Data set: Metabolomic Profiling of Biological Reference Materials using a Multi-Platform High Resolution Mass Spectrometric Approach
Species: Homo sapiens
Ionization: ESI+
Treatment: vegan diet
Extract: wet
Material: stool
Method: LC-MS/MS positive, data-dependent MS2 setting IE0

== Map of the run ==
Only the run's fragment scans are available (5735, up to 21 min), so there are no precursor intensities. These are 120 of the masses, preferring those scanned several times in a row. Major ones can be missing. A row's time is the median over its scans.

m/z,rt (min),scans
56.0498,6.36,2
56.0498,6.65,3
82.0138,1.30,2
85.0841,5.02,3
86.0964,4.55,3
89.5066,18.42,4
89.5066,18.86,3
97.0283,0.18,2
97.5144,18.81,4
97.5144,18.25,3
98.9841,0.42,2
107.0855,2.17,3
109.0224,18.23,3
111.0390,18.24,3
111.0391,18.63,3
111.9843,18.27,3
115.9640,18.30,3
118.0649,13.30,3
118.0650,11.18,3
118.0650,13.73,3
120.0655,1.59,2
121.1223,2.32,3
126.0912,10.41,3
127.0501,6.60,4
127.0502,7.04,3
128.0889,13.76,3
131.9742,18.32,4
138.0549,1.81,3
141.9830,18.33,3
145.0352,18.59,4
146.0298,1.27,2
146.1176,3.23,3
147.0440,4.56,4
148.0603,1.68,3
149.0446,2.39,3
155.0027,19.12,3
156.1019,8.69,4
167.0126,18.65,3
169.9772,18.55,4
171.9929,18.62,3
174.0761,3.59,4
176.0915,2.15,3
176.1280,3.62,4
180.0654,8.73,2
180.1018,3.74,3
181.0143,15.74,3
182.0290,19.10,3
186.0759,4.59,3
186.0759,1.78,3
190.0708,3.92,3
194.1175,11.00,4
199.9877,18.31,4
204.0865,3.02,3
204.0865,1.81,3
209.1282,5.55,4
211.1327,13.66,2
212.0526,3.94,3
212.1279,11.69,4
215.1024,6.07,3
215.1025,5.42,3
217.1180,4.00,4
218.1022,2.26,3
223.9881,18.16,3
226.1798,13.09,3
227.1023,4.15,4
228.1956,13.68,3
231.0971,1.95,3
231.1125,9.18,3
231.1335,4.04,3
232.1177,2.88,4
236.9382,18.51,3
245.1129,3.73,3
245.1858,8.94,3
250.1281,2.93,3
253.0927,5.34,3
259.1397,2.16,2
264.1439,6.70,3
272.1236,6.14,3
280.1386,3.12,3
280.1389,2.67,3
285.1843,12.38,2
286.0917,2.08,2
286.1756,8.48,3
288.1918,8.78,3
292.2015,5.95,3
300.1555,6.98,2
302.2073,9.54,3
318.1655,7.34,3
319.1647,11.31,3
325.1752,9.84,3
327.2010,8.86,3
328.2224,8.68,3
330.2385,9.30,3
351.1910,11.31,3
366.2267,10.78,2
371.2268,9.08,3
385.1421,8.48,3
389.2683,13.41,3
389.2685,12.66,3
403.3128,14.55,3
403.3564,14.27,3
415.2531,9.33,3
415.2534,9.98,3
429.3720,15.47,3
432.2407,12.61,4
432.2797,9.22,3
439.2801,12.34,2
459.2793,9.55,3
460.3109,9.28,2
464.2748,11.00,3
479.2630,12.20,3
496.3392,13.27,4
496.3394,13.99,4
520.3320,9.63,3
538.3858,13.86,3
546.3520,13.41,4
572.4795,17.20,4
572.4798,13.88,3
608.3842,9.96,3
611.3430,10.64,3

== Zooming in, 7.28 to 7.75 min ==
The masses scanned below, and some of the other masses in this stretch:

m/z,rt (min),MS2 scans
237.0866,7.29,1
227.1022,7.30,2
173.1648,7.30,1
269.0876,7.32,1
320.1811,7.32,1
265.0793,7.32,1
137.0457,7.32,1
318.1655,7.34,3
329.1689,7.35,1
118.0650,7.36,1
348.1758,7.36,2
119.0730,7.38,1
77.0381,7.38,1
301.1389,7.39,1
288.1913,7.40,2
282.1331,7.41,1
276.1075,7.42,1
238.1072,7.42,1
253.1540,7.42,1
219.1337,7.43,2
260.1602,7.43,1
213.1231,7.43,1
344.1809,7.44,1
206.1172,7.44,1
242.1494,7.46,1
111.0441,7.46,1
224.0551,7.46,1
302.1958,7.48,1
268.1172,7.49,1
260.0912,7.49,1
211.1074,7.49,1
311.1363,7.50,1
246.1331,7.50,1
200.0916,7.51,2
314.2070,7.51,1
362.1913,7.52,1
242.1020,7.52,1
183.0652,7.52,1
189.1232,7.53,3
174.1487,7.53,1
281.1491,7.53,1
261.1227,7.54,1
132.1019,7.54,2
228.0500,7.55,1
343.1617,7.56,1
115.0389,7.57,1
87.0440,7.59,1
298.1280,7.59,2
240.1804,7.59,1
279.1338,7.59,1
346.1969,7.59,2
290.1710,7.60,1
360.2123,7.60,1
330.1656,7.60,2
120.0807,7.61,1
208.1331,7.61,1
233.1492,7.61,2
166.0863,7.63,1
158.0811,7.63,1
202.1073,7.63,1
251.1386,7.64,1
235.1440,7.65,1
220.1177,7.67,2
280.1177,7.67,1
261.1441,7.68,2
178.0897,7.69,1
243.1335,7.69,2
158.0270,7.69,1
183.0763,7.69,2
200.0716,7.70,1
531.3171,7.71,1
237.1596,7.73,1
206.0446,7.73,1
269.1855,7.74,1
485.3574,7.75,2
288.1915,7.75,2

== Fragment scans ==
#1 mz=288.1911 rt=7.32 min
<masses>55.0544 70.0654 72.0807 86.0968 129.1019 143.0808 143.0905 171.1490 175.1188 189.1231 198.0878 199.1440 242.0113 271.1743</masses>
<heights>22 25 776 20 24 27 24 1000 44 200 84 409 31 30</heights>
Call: C13H26N3O4+; most likely C13H25N3O4 as [M+H]+. No structure assigned. Estimated probability 0.96.
Peak assignments: m/z 72.0807 C4H10N+; m/z 171.1490 C9H19N2O+; m/z 189.1231 C8H17N2O3+ (loss of C5H9NO); m/z 199.1440 C10H19N2O2+ (loss of C3H7NO2)
Ranked candidates for C13H25N3O4 [M+H]+: Val-Val-Ala, CC(NC(=O)C(NC(=O)C(N)C(C)C)C(C)C)C(=O)O, p=27%; Val-Ala-Val, CC(NC(=O)C(N)C(C)C)C(=O)NC(C(=O)O)C(C)C, p=7%; none of these, p=66%

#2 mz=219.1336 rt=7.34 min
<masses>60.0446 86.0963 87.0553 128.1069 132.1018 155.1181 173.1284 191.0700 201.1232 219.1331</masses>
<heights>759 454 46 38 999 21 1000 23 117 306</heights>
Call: Neutral formula C9H18N2O4 ([M+H]+); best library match Serylleucine, SMILES CC(C)CC(NC(=O)C(N)CO)C(=O)O. Regioisomers cannot be ruled out by MS2. Belongs to Carboxylic acids and derivatives.
Peak assignments: m/z 60.0446 C2H6NO+; m/z 86.0963 C5H12N+; m/z 87.0553 C3H7N2O+; m/z 128.1069 C7H14NO+ (loss of C2H5NO3); m/z 132.1018 C6H14NO2+ (loss of C3H5NO2); m/z 155.1181 C8H15N2O+ (loss of CH2O2 + H2O); m/z 173.1284 C8H17N2O2+ (loss of CH2O2); m/z 201.1232 C9H17N2O3+ (loss of H2O); m/z 219.1331 C9H19N2O4+ precursor

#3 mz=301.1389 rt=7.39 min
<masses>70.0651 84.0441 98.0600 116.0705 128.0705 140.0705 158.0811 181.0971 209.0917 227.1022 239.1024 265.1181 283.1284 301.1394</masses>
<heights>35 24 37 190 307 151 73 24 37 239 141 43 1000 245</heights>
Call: C13H21N2O6+; most likely C13H20N2O6 as [M+H]+. No structure assigned. Estimated probability 0.76. Likely class: Carboxylic acids and derivatives.
Peak assignments: m/z 116.0705 C5H10NO2+; m/z 128.0705 C6H10NO2+; m/z 140.0705 C7H10NO2+; m/z 158.0811 C7H12NO3+; m/z 227.1022 C10H15N2O4+ (loss of C3H6O2); m/z 239.1024 C11H15N2O4+ (loss of C2H6O2); m/z 265.1181 C13H17N2O4+ (loss of 2 H2O); m/z 283.1284 C13H19N2O5+ (loss of H2O); m/z 301.1394 C13H21N2O6+ precursor
Ranked candidates for C13H20N2O6 [M+H]+: O=C(O)C1CCCN1C(=O)C1CCC(=O)N1CC(O)CO (in silico), p=12%; none of these, p=88%

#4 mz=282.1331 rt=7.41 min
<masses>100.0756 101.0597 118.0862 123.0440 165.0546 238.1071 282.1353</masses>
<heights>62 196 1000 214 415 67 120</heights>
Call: Tentative composition C14H20NO5+. Estimated probability 0.64.
Peak assignments: m/z 100.0756 C5H10NO+; m/z 101.0597 C5H9O2+; m/z 118.0862 C5H12NO2+; m/z 123.0440 C7H7O2+; m/z 165.0546 C9H9O3+; m/z 238.1071 C12H16NO4+ (loss of C2H4O); m/z 282.1353 C14H20NO5+ precursor

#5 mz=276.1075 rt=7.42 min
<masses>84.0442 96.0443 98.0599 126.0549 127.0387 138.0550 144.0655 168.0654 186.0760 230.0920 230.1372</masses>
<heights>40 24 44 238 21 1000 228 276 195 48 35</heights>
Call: The ion is C11H18NO7+. Estimated probability 1.00. Likely class: Organooxygen compounds.
Peak assignments: m/z 98.0599 C5H8NO+; m/z 126.0549 C6H8NO2+; m/z 138.0550 C7H8NO2+; m/z 144.0655 C6H10NO3+; m/z 168.0654 C8H10NO3+; m/z 186.0760 C8H12NO4+ (loss of C3H6O3)

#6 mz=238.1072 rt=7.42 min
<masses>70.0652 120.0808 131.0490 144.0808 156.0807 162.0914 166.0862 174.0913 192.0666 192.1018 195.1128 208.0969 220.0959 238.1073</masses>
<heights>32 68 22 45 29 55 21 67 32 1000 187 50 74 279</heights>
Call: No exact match. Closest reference: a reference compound, O=C(O)C(Cc1ccccc1)NCC(O)CO ([M+H]+ 240.1230), shifted by -2.0157 (-H2). That gives C12H15NO4 ([M+H]+). Suggests two fewer hydrogens (one more ring or double bond). The link is tentative.
Peak assignments: m/z 120.0808 C8H10N+; m/z 131.0490 C9H7O+; m/z 144.0808 C10H10N+ (loss of C2H6O4); m/z 156.0807 C11H10N+; m/z 174.0913 C11H12NO+ (loss of CH2O2 + H2O); m/z 192.1018 C11H14NO2+ (loss of CH2O2); m/z 220.0959 C12H14NO3+ (loss of H2O); m/z 238.1073 C12H16NO4+ precursor

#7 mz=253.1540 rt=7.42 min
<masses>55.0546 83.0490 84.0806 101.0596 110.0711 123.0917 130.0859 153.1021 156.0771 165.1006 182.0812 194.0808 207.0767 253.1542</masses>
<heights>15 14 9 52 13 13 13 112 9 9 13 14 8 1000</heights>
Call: Tentative composition C13H21N2O3+. Estimated probability 0.55.
Peak assignments: m/z 55.0546 C4H7+; m/z 83.0490 C5H7O+; m/z 84.0806 C5H10N+; m/z 101.0596 C5H9O2+; m/z 123.0917 C7H11N2+; m/z 130.0859 C6H12NO2+; m/z 153.1021 C8H13N2O+; m/z 182.0812 C9H12NO3+ (loss of C4H9N); m/z 194.0808 C10H12NO3+ (loss of C3H9N); m/z 253.1542 C13H21N2O3+ precursor

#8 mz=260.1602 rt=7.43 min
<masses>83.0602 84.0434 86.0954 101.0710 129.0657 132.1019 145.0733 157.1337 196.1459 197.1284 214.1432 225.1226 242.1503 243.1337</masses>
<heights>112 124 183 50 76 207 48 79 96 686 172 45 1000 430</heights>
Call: C11H22N3O4+; most likely C11H21N3O4 as [M+H]+. No structure assigned. Estimated probability 0.97. Likely class: Carboxylic acids and derivatives.
Peak assignments: m/z 83.0602 C4H7N2+; m/z 84.0434 C4H6NO+; m/z 101.0710 C4H9N2O+; m/z 129.0657 C5H9N2O2+; m/z 132.1019 C6H14NO2+; m/z 157.1337 C8H17N2O+; m/z 197.1284 C10H17N2O2+ (loss of CH5NO2); m/z 225.1226 C11H17N2O3+ (loss of H2O + NH3); m/z 242.1503 C11H20N3O3+ (loss of H2O); m/z 243.1337 C11H19N2O4+ (loss of NH3)
Ranked candidates for C11H21N3O4 [M+H]+: Gln-Ile, CCC(C)C(NC(=O)C(N)CCC(N)=O)C(=O)O, p=10%; Gln-Leu, CC(C)CC(NC(=O)C(N)CCC(N)=O)C(=O)O, p=6%; none of these, p=84%

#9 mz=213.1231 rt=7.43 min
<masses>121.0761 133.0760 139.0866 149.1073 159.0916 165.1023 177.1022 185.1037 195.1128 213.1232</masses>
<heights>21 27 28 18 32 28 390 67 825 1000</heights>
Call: C10H17N2O3+; most likely C10H16N2O3 as [M+H]+. No structure assigned. Estimated probability 0.99. Likely class: Diazines.
Peak assignments: m/z 177.1022 C10H13N2O+ (loss of 2 H2O); m/z 195.1128 C10H15N2O2+ (loss of H2O); m/z 213.1232 C10H17N2O3+ precursor
Ranked candidates for C10H16N2O3 [M+H]+: OCCc1cnc(CCO)c(CCO)n1 (in silico), p=15%; CC(O)c1nc(CCO)cnc1CCO (in silico), p=3%; none of these, p=82%

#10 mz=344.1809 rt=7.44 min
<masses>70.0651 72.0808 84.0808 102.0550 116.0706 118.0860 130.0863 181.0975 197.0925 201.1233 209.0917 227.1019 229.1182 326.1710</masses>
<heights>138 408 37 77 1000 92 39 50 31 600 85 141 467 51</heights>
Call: C15H26N3O6+; most likely C15H25N3O6 as [M+H]+. No structure assigned. Estimated probability 0.99. Likely class: Carboxylic acids and derivatives.
Peak assignments: m/z 70.0651 C4H8N+; m/z 72.0808 C4H10N+; m/z 102.0550 C4H8NO2+; m/z 116.0706 C5H10NO2+; m/z 118.0860 C5H12NO2+; m/z 181.0975 C9H13N2O2+; m/z 201.1233 C9H17N2O3+; m/z 209.0917 C10H13N2O3+; m/z 227.1019 C10H15N2O4+; m/z 229.1182 C10H17N2O4+; m/z 326.1710 C15H24N3O5+ (loss of H2O)
Ranked candidates for C15H25N3O6 [M+H]+: Val-Glu-Pro, CC(C)C(N)C(=O)NC(CCC(=O)O)C(=O)N1CCCC1C(=O)O, p=38%; Glu-Val-Pro, CC(C)C(NC(=O)C(N)CCC(=O)O)C(=O)N1CCCC1C(=O)O, p=11%; none of these, p=51%

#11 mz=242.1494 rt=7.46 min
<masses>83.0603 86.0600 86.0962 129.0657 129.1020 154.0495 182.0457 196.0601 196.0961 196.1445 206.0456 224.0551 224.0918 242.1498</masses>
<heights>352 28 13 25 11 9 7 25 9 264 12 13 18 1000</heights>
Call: Appears at about the same time as scan 8, and the two masses fit one molecule, C11H21N3O4, as [M+H]+ there and [M+H-H2O]+ here. So this ion is probably C11H20N3O3+.
Peak assignments: m/z 83.0603 C4H7N2+; m/z 86.0600 C4H8NO+; m/z 129.0657 C5H9N2O2+; m/z 196.1445 C10H18N3O+ (loss of CH2O2); m/z 242.1498 C11H20N3O3+ precursor

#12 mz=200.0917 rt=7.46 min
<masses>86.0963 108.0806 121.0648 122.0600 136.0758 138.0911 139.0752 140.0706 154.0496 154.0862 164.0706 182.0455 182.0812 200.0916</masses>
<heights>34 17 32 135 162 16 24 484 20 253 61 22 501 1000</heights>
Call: The ion is C9H14NO4+. Estimated probability 1.00.
Peak assignments: m/z 86.0963 C5H12N+; m/z 121.0648 C8H9O+ (loss of CH5NO3); m/z 122.0600 C7H8NO+ (loss of C2H6O3); m/z 136.0758 C8H10NO+ (loss of CH2O2 + H2O); m/z 139.0752 C8H11O2+ (loss of CH3NO2); m/z 140.0706 C7H10NO2+ (loss of C2H4O2); m/z 154.0496 C7H8NO3+ (loss of C2H6O); m/z 154.0862 C8H12NO2+ (loss of CH2O2); m/z 164.0706 C9H10NO2+ (loss of 2 H2O); m/z 182.0812 C9H12NO3+ (loss of H2O); m/z 200.0916 C9H14NO4+ precursor

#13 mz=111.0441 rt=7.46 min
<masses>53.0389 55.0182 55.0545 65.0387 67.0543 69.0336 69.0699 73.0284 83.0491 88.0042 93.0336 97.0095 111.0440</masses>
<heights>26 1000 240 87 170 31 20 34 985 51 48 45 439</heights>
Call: The ion is C6H7O2+. Estimated probability 1.00.
Peak assignments: m/z 55.0182 C3H3O+ (loss of C3H4O); m/z 55.0545 C4H7+ (loss of C2O2); m/z 65.0387 C5H5+ (loss of CH2O2); m/z 67.0543 C5H7+ (loss of CO2); m/z 83.0491 C5H7O+ (loss of CO); m/z 93.0336 C6H5O+ (loss of H2O); m/z 111.0440 C6H7O2+ precursor

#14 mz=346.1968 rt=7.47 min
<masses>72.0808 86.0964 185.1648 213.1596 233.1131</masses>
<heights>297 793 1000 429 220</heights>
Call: C15H28N3O6+; most likely C15H27N3O6 as [M+H]+. No structure assigned. Estimated probability 0.99. Likely class: Polypeptides.
Peak assignments: m/z 72.0808 C4H10N+; m/z 86.0964 C5H12N+; m/z 185.1648 C10H21N2O+; m/z 213.1596 C11H21N2O2+; m/z 233.1131 C9H17N2O5+

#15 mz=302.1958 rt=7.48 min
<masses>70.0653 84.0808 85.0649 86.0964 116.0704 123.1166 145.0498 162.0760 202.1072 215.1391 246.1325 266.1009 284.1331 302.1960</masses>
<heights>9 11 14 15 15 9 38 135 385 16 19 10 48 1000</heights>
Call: Likely CC1(C)CC(O)CC(C)(C)N1CCOC(=O)CCC(=O)O (C15H27NO5, [M+H]+). Estimated probability 0.72.
Peak assignments: m/z 145.0498 C6H9O4+; m/z 162.0760 C6H12NO4+; m/z 202.1072 C9H16NO4+; m/z 302.1960 C15H28NO5+ precursor
Ranked candidates for C15H27NO5 [M+H]+: CC1(C)CC(O)CC(C)(C)N1CCOC(=O)CCC(=O)O, p=72%; none of these, p=28%

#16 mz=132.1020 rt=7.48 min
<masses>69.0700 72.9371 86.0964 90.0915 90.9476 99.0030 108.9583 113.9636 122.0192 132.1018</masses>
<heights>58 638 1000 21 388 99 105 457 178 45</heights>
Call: C6H14NO2+; most likely C6H13NO2 as [M+H]+. No structure assigned. Much of the strong signal is not assigned to this ion.

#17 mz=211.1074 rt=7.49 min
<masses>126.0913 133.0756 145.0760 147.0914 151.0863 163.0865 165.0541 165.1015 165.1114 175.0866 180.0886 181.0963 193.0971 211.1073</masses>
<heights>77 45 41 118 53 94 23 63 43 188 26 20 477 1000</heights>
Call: C10H15N2O3+; most likely C10H14N2O3 as [M+H]+. No structure assigned. Estimated probability 0.87.
Peak assignments: m/z 126.0913 C7H12NO+ (loss of C3H3NO2); m/z 133.0756 C8H9N2+ (loss of C2H6O3); m/z 145.0760 C9H9N2+; m/z 147.0914 C9H11N2+ (loss of CH2O2 + H2O); m/z 151.0863 C8H11N2O+ (loss of C2H4O2); m/z 163.0865 C9H11N2O+ (loss of CH4O2); m/z 165.0541 C9H9O3+ (loss of CH6N2); m/z 165.1015 C9H13N2O+ (loss of CH2O2); m/z 175.0866 C10H11N2O+ (loss of 2 H2O); m/z 181.0963 C9H13N2O2+ (loss of CH2O); m/z 193.0971 C10H13N2O2+ (loss of H2O); m/z 211.1073 C10H15N2O3+ precursor

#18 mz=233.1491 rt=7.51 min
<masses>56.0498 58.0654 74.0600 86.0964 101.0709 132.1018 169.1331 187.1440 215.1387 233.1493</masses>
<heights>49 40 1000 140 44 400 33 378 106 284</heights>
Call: C10H21N2O4+; most likely C10H20N2O4 as [M+H]+. No structure assigned. Estimated probability 0.99. Likely class: Carboxylic acids and derivatives.
Peak assignments: m/z 56.0498 C3H6N+; m/z 74.0600 C3H8NO+; m/z 86.0964 C5H12N+; m/z 101.0709 C4H9N2O+; m/z 132.1018 C6H14NO2+; m/z 187.1440 C9H19N2O2+ (loss of CH2O2); m/z 215.1387 C10H19N2O3+ (loss of H2O); m/z 233.1493 C10H21N2O4+ precursor

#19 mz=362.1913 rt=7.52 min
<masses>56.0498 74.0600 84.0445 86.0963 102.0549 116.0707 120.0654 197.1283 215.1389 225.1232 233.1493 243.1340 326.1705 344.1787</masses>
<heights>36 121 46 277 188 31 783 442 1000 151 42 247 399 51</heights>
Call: Level 3: related to the [M+H]+ ion of Glu-Thr, CC(O)C(N=C(O)C(N)CCC(=O)O)C(=O)O, with +C6H11NO (+113.0841 Da). Formula C15H27N3O7, [M+H]+. The formula is firmer than the structure.
Peak assignments: m/z 56.0498 C3H6N+; m/z 74.0600 C3H8NO+; m/z 84.0445 C4H6NO+; m/z 102.0549 C4H8NO2+; m/z 120.0654 C4H10NO3+; m/z 197.1283 C10H17N2O2+; m/z 215.1389 C10H19N2O3+; m/z 233.1493 C10H21N2O4+; m/z 243.1340 C11H19N2O4+; m/z 326.1705 C15H24N3O5+ (loss of 2 H2O)

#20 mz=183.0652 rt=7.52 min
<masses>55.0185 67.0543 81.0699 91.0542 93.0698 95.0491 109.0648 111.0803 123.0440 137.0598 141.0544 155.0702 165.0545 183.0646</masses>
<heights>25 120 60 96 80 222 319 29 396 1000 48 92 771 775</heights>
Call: Level 3: related to the [M+H-H2O]+ ion of 3,4-dihydroxyphenylglycol, OCC(O)c1ccc(O)c(O)c1, with +CH2O (+30.0106 Da). Ion formula C9H11O4+. The scaffold is a hypothesis.
Peak assignments: m/z 81.0699 C6H9+; m/z 93.0698 C7H9+ (loss of C2H2O4); m/z 95.0491 C6H7O+ (loss of C3H4O3); m/z 109.0648 C7H9O+ (loss of C2H2O3); m/z 111.0803 C7H11O+ (loss of C2O3); m/z 123.0440 C7H7O2+ (loss of C2H4O2); m/z 137.0598 C8H9O2+ (loss of CH2O2); m/z 141.0544 C7H9O3+ (loss of C2H2O); m/z 155.0702 C8H11O3+ (loss of CO); m/z 165.0545 C9H9O3+ (loss of H2O); m/z 183.0646 C9H11O4+ precursor

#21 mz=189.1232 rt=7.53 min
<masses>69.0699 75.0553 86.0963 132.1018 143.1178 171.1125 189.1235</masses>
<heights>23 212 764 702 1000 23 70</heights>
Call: C8H17N2O3+; most likely C8H16N2O3 as [M+H]+. No structure assigned. Estimated probability 0.97. Likely class: Carboxylic acids and derivatives.
Peak assignments: m/z 75.0553 C2H7N2O+; m/z 86.0963 C5H12N+; m/z 132.1018 C6H14NO2+ (loss of C2H3NO); m/z 143.1178 C7H15N2O+ (loss of CH2O2); m/z 189.1235 C8H17N2O3+ precursor
Ranked candidates for C8H16N2O3 [M+H]+: Gly-Ile, CCC(C)C(NC(=O)CN)C(=O)O, p=15%; Gly-Leu, CC(C)CC(NC(=O)CN)C(=O)O, p=12%; none of these, p=73%

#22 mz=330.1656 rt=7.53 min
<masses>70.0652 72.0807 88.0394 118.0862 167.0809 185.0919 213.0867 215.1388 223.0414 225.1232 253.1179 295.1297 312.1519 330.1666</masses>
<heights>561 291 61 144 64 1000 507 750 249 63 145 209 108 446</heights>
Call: [M+H]+ of C14H23N3O6; a weak lead is Asp-Pro-Val, CC(C)C(NC(=O)C1CCCN1C(=O)C(N)CC(=O)O)C(=O)O or something close to it. Estimated probability 0.66. Likely class: Carboxylic acids and derivatives.
Peak assignments: m/z 70.0652 C4H8N+; m/z 72.0807 C4H10N+; m/z 88.0394 C3H6NO2+; m/z 118.0862 C5H12NO2+; m/z 167.0809 C8H11N2O2+; m/z 185.0919 C8H13N2O3+; m/z 213.0867 C9H13N2O4+; m/z 215.1388 C10H19N2O3+; m/z 225.1232 C11H17N2O3+; m/z 253.1179 C12H17N2O4+ (loss of C2H7NO2); m/z 295.1297 C14H19N2O5+ (loss of H2O + NH3); m/z 330.1666 C14H24N3O6+ precursor

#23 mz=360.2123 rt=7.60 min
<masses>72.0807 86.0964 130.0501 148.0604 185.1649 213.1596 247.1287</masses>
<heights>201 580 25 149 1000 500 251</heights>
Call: C16H30N3O6+; most likely C16H29N3O6 as [M+H]+. No structure assigned. Estimated probability 0.99. Likely class: Polypeptides.
Peak assignments: m/z 72.0807 C4H10N+; m/z 86.0964 C5H12N+; m/z 148.0604 C5H10NO4+; m/z 185.1649 C10H21N2O+; m/z 213.1596 C11H21N2O2+; m/z 247.1287 C10H19N2O5+
Ranked candidates for C16H29N3O6 [M+H]+: Leu-Val-Glu, CC(C)CC(N)C(=O)NC(C(=O)NC(CCC(=O)O)C(=O)O)C(C)C, p=18%; Ile-Val-Glu, CCC(C)C(N)C(=O)NC(C(=O)NC(CCC(=O)O)C(=O)O)C(C)C, p=9%; Val-Leu-Glu, CC(C)CC(NC(=O)C(N)C(C)C)C(=O)NC(CCC(=O)O)C(=O)O, p=4%; none of these, p=69%

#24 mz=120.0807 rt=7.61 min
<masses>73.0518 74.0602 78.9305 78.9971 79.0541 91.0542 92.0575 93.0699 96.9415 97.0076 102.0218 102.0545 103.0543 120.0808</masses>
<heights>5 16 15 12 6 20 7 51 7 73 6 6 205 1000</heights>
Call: The ion is C8H10N+. Possibly formed in the source. Estimated probability 1.00.
Peak assignments: m/z 91.0542 C7H7+ (loss of CH3N); m/z 93.0699 C7H9+ (loss of HCN); m/z 103.0543 C8H7+ (loss of NH3); m/z 120.0808 C8H10N+ precursor

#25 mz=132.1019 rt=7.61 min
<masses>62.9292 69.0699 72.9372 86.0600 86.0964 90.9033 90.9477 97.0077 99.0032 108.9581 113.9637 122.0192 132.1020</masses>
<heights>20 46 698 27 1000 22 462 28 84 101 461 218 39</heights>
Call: [M+H]+ of C6H13NO2; a weak lead is Leucine, CC(C)CC(N)C(=O)O or something close to it. Much of the strong signal is not assigned to this ion.

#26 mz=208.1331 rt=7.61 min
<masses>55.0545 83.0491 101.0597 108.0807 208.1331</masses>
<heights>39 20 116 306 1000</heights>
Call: The ion is C12H18NO2+. Estimated probability 1.00.
Peak assignments: m/z 55.0545 C4H7+; m/z 83.0491 C5H7O+; m/z 101.0597 C5H9O2+; m/z 108.0807 C7H10N+; m/z 208.1331 C12H18NO2+ precursor

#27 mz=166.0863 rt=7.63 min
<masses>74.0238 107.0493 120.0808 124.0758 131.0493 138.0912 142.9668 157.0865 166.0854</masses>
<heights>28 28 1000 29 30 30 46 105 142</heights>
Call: The ion is C9H12NO2+. Estimated probability 1.00. Likely class: Carboxylic acids and derivatives.
Peak assignments: m/z 120.0808 C8H10N+ (loss of CH2O2); m/z 166.0854 C9H12NO2+ precursor

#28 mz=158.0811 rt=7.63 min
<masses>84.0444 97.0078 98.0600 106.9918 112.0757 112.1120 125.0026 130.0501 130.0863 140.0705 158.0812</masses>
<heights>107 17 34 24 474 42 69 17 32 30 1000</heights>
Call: The ion is C7H12NO3+. Estimated probability 1.00. Likely class: Carboxylic acids and derivatives.
Peak assignments: m/z 84.0444 C4H6NO+ (loss of C3H6O2); m/z 98.0600 C5H8NO+ (loss of C2H4O2); m/z 112.0757 C6H10NO+ (loss of CH2O2); m/z 130.0863 C6H12NO2+ (loss of CO); m/z 140.0705 C7H10NO2+ (loss of H2O); m/z 158.0812 C7H12NO3+ precursor
Ranked candidates: 2-(ethylamino)pentanedioic acid, CCNC(CCC(=O)O)C(=O)O as [M+H-H2O]+, p=10%; 1-ethyl-5-oxopyrrolidine-2-carboxylic acid, CCN1C(=O)CCC1C(=O)O as [M+H]+, p=6%; none of these, p=84%

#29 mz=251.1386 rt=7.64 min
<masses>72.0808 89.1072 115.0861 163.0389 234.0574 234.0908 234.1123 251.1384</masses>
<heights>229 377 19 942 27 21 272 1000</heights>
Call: [M+H]+ of C13H18N2O3: Caffeoyl putrescin, NCCCCNC(=O)C=Cc1ccc(O)c(O)c1. Estimated probability 0.99. Likely class: Cinnamic acids and derivatives.
Peak assignments: m/z 72.0808 C4H10N+; m/z 89.1072 C4H13N2+; m/z 163.0389 C9H7O3+ caffeoyl acylium; m/z 234.1123 C13H16NO3+ (loss of NH3); m/z 251.1384 C13H19N2O3+ precursor
Ranked candidates for C13H18N2O3 [M+H]+: Caffeoyl putrescin, NCCCCNC(=O)C=Cc1ccc(O)c(O)c1, p=99%; none of these, p=1%

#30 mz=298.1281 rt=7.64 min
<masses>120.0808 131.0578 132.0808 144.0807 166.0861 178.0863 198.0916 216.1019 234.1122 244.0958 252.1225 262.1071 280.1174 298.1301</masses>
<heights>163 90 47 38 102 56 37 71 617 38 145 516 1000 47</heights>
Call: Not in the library, but it fragments like a known compound (O=CC(NC(Cc1ccccc1)C(=O)O)C(O)C(O)C(O)CO) offset by -30.0106 = -CH2O. Likely C14H19NO6, observed as [M+H]+. The scaffold is a hypothesis.
Peak assignments: m/z 120.0808 C8H10N+; m/z 132.0808 C9H10N+; m/z 144.0807 C10H10N+; m/z 166.0861 C9H12NO2+; m/z 178.0863 C10H12NO2+; m/z 198.0916 C13H12NO+; m/z 216.1019 C13H14NO2+; m/z 234.1122 C13H16NO3+ (loss of CH2O2 + H2O); m/z 244.0958 C14H14NO3+ (loss of 3 H2O); m/z 252.1225 C13H18NO4+ (loss of CH2O2); m/z 262.1071 C14H16NO4+ (loss of 2 H2O); m/z 280.1174 C14H18NO5+ (loss of H2O); m/z 298.1301 C14H20NO6+ precursor

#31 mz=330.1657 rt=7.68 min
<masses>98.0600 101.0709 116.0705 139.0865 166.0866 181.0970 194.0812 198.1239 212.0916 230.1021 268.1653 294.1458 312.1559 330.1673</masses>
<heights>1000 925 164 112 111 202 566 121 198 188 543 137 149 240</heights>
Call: C14H24N3O6+; most likely C14H23N3O6 as [M+H]+. No structure assigned. Estimated probability 0.94.
Peak assignments: m/z 98.0600 C5H8NO+; m/z 101.0709 C4H9N2O+; m/z 116.0705 C5H10NO2+; m/z 139.0865 C7H11N2O+; m/z 166.0866 C9H12NO2+; m/z 181.0970 C9H13N2O2+; m/z 194.0812 C10H12NO3+; m/z 198.1239 C9H16N3O2+; m/z 212.0916 C10H14NO4+; m/z 230.1021 C10H16NO5+; m/z 268.1653 C13H22N3O3+ (loss of CH2O3); m/z 294.1458 C14H20N3O4+ (loss of 2 H2O); m/z 312.1559 C14H22N3O5+ (loss of H2O); m/z 330.1673 C14H24N3O6+ precursor

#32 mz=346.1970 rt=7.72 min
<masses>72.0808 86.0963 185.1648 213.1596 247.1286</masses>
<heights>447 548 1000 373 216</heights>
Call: C15H28N3O6+; most likely C15H27N3O6 as [M+H]+. No structure assigned. Estimated probability 0.97. Likely class: Polypeptides.
Peak assignments: m/z 72.0808 C4H10N+; m/z 86.0963 C5H12N+; m/z 185.1648 C10H21N2O+; m/z 213.1596 C11H21N2O2+; m/z 247.1286 C10H19N2O5+ (loss of C5H9NO)

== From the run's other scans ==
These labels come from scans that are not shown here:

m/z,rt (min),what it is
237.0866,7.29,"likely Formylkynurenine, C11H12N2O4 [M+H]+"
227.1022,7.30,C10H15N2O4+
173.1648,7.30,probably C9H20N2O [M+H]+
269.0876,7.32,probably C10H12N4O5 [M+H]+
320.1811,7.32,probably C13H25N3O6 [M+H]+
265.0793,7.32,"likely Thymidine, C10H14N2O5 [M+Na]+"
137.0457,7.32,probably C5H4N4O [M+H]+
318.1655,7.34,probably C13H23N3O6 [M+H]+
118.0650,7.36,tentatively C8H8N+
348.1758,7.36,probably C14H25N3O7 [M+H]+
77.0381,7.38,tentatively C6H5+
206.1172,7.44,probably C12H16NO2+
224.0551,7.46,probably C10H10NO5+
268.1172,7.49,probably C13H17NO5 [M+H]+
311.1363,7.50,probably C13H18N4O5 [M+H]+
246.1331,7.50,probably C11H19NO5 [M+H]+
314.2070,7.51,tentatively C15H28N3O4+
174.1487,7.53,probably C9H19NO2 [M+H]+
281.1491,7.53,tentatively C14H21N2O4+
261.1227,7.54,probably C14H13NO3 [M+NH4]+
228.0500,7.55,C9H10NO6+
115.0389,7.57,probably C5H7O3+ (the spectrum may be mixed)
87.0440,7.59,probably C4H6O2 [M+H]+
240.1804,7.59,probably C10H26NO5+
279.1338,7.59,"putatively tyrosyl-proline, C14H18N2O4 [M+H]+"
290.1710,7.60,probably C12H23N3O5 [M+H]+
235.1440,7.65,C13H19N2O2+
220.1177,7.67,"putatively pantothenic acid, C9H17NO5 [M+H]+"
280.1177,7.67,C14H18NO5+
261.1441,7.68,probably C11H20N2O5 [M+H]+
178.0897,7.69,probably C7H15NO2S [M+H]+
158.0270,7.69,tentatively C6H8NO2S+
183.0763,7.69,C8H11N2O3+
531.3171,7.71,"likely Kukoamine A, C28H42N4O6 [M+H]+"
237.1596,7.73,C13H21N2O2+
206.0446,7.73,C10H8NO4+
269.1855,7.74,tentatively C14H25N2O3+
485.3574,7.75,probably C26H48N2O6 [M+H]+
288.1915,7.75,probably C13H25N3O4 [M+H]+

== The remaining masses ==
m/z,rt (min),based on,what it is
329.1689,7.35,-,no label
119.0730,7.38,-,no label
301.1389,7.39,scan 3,probably C13H20N2O6 [M+H]+
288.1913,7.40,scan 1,probably C13H25N3O4 [M+H]+
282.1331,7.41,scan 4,tentatively C14H20NO5+
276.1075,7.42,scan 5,C11H18NO7+
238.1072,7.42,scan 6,probably C12H15NO4 [M+H]+
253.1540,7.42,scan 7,tentatively C13H21N2O3+
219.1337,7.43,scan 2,"putatively Serylleucine or an isomer, C9H18N2O4 [M+H]+"
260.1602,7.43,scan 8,probably C11H21N3O4 [M+H]+
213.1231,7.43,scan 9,probably C10H16N2O3 [M+H]+
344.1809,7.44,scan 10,probably C15H25N3O6 [M+H]+
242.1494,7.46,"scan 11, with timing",probably [M+H-H2O]+ of the molecule that gives 260.1602 (C11H21N3O4)
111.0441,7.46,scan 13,C6H7O2+
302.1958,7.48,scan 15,"likely CC1(C)CC(O)CC(C)(C)N1CCOC(=O)CCC(=O)O, C15H27NO5 [M+H]+, usually a lab contaminant"
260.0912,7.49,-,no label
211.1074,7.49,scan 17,probably C10H14N2O3 [M+H]+
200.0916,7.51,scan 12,C9H14NO4+
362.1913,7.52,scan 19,probably C15H27N3O7 [M+H]+
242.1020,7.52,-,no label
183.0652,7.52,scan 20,C9H11O4+
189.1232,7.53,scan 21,probably C8H16N2O3 [M+H]+
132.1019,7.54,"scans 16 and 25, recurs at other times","tentatively Leucine or an isomer, C6H13NO2 [M+H]+ (the spectrum may be mixed) (perhaps background, or a peak's tail)"
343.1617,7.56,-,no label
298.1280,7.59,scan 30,probably C14H19NO6 [M+H]+
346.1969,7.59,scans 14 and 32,probably C15H27N3O6 [M+H]+
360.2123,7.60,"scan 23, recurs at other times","probably C16H29N3O6 [M+H]+ (perhaps background, or a peak's tail)"
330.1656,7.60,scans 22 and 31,"tentatively Asp-Pro-Val or an isomer, C14H23N3O6 [M+H]+"
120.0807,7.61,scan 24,C8H10N+
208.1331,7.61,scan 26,C12H18NO2+
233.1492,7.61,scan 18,probably C10H20N2O4 [M+H]+
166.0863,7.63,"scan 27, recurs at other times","C9H12NO2+ (perhaps background, or a peak's tail)"
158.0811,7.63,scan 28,C7H12NO3+
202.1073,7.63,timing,probably [M+H-H2O]+ of the molecule that gives 220.1177 (putatively pantothenic acid)
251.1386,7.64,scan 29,"Caffeoyl putrescin, C13H18N2O3 [M+H]+"
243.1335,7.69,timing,probably [M+H-H2O]+ of the molecule that gives 261.1441 (C11H20N2O5)
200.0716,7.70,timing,probably [M+Na]+ of the molecule that gives 178.0897 (C7H15NO2S)

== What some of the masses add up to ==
- At 7.43 min, 2 masses probably come from one molecule, C11H21N3O4: 260.1602 [M+H]+ and 242.1494 [M+H-H2O]+.
- At 7.67 min, 2 masses probably come from one molecule, putatively pantothenic acid (C9H17NO5): 220.1177 [M+H]+ and 202.1073 [M+H-H2O]+.
- At 7.68 min, 2 masses probably come from one molecule, C11H20N2O5: 261.1441 [M+H]+ and 243.1335 [M+H-H2O]+.
- At 7.69 min, 2 masses probably come from one molecule, C7H15NO2S: 178.0897 [M+H]+ and 200.0716 [M+Na]+.